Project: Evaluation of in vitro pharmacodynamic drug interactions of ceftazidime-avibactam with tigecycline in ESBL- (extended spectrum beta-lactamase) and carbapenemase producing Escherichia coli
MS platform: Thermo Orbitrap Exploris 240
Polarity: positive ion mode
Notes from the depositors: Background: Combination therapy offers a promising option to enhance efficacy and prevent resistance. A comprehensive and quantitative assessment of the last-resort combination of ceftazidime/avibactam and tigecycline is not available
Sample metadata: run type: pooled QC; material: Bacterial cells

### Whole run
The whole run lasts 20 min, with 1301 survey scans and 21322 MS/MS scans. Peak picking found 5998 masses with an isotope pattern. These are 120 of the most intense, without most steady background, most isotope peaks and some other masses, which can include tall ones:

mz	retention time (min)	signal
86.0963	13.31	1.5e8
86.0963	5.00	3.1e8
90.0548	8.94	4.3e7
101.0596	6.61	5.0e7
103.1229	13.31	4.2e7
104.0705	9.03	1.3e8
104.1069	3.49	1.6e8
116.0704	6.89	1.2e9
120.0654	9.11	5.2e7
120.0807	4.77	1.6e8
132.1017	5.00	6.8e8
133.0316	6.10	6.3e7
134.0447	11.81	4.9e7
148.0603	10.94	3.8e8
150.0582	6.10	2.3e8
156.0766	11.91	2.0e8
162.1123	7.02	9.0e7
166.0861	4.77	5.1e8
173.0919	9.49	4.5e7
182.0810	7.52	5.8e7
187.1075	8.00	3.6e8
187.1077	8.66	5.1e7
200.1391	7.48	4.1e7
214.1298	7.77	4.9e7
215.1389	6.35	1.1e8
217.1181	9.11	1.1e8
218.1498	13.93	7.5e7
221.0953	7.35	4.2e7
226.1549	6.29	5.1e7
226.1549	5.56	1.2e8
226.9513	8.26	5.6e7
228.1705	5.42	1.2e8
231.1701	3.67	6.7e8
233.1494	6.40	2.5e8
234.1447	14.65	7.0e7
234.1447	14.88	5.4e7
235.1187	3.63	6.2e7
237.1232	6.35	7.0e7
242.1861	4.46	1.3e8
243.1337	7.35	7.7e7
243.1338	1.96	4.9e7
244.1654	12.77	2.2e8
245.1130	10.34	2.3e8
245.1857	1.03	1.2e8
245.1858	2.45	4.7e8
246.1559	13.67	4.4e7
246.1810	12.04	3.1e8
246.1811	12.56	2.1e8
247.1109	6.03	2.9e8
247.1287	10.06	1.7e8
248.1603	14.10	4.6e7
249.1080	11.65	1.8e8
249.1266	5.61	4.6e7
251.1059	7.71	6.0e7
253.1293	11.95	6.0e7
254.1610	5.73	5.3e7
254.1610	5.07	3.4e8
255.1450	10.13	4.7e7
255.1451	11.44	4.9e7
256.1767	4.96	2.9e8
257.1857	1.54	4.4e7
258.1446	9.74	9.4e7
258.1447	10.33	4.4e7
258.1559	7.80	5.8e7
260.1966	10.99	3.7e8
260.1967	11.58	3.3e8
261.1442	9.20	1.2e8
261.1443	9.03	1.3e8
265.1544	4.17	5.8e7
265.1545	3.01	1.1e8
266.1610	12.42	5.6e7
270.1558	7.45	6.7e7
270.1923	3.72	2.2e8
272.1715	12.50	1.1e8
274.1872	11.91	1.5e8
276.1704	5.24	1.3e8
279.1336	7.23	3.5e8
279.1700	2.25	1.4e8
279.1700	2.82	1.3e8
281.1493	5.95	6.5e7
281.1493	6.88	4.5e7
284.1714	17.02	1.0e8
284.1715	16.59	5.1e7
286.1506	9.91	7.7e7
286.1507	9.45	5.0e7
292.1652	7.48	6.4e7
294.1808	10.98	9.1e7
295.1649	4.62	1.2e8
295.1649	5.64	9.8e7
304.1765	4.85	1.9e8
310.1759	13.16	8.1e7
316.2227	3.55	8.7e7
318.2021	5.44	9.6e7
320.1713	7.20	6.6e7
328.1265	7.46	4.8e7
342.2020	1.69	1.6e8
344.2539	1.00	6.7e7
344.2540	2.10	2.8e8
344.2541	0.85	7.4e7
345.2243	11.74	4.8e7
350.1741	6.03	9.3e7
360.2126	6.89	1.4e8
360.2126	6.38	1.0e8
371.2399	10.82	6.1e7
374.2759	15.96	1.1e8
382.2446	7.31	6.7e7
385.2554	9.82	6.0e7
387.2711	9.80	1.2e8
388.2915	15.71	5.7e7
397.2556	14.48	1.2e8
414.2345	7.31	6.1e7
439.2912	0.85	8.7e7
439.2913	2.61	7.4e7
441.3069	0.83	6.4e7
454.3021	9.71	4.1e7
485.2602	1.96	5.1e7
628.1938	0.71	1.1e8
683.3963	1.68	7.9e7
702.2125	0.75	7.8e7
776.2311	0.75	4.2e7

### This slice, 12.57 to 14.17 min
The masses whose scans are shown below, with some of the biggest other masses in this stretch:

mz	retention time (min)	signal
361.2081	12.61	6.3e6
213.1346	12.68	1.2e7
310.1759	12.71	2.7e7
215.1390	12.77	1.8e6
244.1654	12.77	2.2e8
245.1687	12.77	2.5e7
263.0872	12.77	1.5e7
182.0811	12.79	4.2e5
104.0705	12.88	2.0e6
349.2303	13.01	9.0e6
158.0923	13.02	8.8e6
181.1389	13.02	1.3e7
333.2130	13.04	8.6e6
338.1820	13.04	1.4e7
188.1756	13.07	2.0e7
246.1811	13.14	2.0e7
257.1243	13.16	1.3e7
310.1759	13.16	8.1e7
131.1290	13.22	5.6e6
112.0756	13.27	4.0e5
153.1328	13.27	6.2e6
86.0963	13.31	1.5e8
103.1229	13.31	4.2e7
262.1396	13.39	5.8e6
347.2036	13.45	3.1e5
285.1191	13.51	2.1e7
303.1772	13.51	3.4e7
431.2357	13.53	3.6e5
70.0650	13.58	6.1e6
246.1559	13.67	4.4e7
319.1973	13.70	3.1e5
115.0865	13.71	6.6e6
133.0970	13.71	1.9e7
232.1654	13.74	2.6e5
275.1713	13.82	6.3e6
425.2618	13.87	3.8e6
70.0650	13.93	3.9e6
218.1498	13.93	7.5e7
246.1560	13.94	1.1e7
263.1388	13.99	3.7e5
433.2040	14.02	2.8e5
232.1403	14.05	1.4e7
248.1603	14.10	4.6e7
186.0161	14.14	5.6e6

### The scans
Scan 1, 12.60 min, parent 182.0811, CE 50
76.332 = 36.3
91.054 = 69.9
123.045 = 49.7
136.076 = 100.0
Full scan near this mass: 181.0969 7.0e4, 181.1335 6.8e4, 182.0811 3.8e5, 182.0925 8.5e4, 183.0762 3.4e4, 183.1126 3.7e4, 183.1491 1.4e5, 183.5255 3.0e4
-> Ion C9H12NO3+, likely [M+H]+ of C9H11NO3; structure open.
Structure candidates for C9H11NO3 [M+H]+, most likely first: 37% Tyrosine, NC(Cc1ccc(O)cc1)C(=O)O; 7% 3-Hydroxyphenylalanine, NC(Cc1cccc(O)c1)C(=O)O; 4% o-Tyrosine, NC(Cc1ccccc1O)C(=O)O; 52% not listed

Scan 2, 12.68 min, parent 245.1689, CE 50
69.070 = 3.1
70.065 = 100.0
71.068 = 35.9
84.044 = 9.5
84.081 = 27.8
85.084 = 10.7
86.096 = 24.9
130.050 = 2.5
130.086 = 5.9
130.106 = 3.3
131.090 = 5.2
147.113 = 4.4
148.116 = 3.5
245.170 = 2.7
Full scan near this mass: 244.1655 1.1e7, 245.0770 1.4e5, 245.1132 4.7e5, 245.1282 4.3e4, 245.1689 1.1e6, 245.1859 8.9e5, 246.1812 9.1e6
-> Ion C11H22N3O3+, likely [M+H]+ of C11H21N3O3; structure open. Likely class: Carboxylic acids and derivatives. The selected precursor is its M+1 isotope peak. The spectrum may be mixed.

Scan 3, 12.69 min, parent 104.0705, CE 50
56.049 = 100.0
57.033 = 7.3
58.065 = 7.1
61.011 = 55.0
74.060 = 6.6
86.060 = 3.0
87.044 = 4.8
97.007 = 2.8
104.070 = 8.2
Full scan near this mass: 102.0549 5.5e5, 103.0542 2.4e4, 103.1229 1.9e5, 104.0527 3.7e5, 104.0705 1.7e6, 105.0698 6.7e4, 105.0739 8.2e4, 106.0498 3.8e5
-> Ion C4H10NO2+, likely [M+H]+ of C4H9NO2; structure open.
Structure candidates for C4H9NO2 [M+H]+, most likely first: 11% (3-aminooxetan-3-yl)methanol, NC1(CO)COC1; 89% not listed

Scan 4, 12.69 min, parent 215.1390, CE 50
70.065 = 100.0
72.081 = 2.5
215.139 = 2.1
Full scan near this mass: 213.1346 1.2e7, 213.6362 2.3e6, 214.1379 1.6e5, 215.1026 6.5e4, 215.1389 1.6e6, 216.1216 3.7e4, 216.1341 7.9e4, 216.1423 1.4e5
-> [M+H]+ of C10H18N2O3; probably H-Pro-Val-OH, CC(C)C(NC(=O)C1CCCN1)C(=O)O or a near isomer.

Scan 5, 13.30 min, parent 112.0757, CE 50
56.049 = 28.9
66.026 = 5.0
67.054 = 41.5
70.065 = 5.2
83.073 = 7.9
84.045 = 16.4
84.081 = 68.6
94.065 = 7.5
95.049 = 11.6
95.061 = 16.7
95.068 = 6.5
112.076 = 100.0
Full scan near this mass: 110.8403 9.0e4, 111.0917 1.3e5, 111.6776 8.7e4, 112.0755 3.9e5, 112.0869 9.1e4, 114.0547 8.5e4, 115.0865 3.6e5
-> The ion is C6H10NO+.

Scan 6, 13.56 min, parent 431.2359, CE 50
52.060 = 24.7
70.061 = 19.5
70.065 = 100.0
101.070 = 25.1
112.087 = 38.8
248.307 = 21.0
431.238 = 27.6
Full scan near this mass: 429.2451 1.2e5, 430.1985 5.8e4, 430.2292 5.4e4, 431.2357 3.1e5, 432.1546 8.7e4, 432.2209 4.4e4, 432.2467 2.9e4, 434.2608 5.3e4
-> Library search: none. Formula: undetermined. Small ions: 112.087 C5H10N3+, 70.065 C4H8N+. Possible markers: 70.065 (proline immonium).

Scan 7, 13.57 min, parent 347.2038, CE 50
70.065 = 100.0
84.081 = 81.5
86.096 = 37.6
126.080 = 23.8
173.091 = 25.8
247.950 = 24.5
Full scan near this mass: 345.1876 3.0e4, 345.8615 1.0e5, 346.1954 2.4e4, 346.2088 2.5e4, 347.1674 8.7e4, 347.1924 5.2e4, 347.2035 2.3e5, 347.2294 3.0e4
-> Ion C13H27N6O5+, likely [M+H]+ of C13H26N6O5; structure open. This scan alone may not settle the call.

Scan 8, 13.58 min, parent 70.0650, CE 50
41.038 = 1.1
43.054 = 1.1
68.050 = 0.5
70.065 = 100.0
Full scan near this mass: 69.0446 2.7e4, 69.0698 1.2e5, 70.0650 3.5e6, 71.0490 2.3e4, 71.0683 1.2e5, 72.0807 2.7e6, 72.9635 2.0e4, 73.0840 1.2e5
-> The ion is C4H8N+.

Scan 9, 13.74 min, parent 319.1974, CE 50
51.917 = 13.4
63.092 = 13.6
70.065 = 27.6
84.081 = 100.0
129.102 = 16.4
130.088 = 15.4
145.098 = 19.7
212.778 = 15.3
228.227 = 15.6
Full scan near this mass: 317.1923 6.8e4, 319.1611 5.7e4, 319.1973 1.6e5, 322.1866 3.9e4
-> Ion C13H27N4O5+, likely [M+H]+ of C13H26N4O5; structure open. This scan alone may not settle the call.

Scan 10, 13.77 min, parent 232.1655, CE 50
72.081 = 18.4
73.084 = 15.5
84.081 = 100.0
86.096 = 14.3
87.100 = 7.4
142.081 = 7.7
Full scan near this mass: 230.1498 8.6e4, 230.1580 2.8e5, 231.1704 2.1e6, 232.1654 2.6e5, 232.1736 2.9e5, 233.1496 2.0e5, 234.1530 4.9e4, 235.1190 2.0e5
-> The ion is C10H22N3O3+.

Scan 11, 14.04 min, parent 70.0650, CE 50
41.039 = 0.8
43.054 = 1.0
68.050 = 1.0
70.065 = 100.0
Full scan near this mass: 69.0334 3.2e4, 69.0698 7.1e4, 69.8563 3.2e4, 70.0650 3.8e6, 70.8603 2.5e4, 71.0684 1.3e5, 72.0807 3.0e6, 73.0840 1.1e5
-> The ion is C4H8N+.

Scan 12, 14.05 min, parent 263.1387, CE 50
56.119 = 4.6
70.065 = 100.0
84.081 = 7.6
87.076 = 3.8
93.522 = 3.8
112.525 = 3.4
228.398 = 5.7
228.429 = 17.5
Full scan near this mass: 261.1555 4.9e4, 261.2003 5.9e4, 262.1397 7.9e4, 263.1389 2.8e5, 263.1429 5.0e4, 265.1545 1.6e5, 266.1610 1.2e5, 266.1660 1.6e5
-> Ion C14H19N2O3+, likely [M+H]+ of C14H18N2O3; structure open.

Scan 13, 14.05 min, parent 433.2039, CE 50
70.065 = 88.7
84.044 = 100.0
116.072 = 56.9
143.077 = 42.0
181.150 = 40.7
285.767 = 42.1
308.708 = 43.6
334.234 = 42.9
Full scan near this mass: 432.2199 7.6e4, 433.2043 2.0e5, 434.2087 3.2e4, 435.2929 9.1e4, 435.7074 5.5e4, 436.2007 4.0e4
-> Tentatively glutamylglutamylarginine, NC(N)=NCCCC(NC(=O)C(CCC(=O)O)NC(=O)C(N)CCC(=O)O)C(=O)O or a related isomer (C16H28N6O8, [M+H]+). Likely class: Polypeptides. This scan alone may not settle the call.
Structure candidates for C16H28N6O8 [M+H]+, most likely first: 12% glutamylglutamylarginine, NC(N)=NCCCC(NC(=O)C(CCC(=O)O)NC(=O)C(N)CCC(=O)O)C(=O)O; 88% not listed

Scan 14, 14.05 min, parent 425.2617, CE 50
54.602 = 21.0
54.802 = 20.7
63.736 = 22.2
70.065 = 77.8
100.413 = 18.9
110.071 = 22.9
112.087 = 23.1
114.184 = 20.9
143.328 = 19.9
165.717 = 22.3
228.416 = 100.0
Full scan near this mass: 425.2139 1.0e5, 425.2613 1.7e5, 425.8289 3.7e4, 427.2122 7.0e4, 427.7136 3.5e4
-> Tentative composition C18H33N8O4+. Some main peaks are unassigned, so the spectrum may be mixed.

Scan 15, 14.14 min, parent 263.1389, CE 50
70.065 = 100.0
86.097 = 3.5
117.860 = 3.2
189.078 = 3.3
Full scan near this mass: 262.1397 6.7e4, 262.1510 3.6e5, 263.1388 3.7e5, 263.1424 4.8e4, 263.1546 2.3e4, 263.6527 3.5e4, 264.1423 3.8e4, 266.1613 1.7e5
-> Tentative composition C14H19N2O3+.
Structure candidates for C14H18N2O3 [M+H]+, most likely first: 29% Prolylyphenylalanine, O=C(O)C(Cc1ccccc1)NC(=O)C1CCCN1; 71% not listed

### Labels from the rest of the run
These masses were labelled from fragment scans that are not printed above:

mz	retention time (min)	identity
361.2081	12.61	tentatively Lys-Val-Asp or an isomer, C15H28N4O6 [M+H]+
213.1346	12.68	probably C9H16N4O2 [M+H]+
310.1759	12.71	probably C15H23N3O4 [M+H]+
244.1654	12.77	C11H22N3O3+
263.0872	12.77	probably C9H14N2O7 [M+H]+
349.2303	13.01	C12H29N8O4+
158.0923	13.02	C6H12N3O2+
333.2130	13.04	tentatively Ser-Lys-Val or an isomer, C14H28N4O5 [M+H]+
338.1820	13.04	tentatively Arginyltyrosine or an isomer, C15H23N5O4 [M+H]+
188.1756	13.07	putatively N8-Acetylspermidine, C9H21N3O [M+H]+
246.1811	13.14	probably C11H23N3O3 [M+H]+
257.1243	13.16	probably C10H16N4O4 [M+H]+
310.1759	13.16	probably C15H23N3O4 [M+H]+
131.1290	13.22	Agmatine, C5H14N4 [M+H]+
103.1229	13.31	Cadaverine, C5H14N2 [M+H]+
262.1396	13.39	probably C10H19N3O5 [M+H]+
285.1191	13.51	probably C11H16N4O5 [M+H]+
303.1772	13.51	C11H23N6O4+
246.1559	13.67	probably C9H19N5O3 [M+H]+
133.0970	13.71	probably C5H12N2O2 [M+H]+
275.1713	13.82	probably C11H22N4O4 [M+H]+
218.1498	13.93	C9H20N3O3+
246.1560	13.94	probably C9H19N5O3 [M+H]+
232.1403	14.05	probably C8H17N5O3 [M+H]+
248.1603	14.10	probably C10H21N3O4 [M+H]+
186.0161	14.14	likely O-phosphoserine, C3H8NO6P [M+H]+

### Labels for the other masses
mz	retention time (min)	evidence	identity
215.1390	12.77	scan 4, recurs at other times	likely H-Pro-Val-OH or an isomer, C10H18N2O3 [M+H]+ (perhaps background, or a peak's tail)
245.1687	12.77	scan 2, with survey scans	probably an isotope peak of 244.1654
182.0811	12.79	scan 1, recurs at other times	probably C9H11NO3 [M+H]+ (perhaps background, or a peak's tail)
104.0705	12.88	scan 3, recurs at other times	probably C4H9NO2 [M+H]+ (perhaps background, or a peak's tail)
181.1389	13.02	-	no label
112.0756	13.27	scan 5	C6H10NO+
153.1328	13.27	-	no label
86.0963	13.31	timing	probably [M+H-NH3]+ of the molecule that gives 103.1229 (Cadaverine)
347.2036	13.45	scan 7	probably C13H26N6O5 [M+H]+
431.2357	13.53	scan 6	no label
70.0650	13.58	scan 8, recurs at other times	C4H8N+ (perhaps background, or a peak's tail)
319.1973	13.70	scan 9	probably C13H26N4O5 [M+H]+
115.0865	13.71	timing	probably [M+H-H2O]+ of the molecule that gives 133.0970 (C5H12N2O2)
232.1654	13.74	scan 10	C10H22N3O3+
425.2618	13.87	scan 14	tentatively C18H33N8O4+ (the spectrum may be mixed)
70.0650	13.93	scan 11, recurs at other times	C4H8N+ (perhaps background, or a peak's tail)
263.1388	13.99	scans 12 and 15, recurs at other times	probably C14H18N2O3 [M+H]+ (perhaps background, or a peak's tail)
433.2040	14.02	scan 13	tentatively glutamylglutamylarginine or an isomer, C16H28N6O8 [M+H]+

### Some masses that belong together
- At 13.31 min, 2 masses probably come from one molecule, Cadaverine (C5H14N2): 103.1229 [M+H]+ and 86.0963 [M+H-NH3]+.
- At 13.71 min, 2 masses probably come from one molecule, C5H12N2O2: 133.0970 [M+H]+ and 115.0865 [M+H-H2O]+.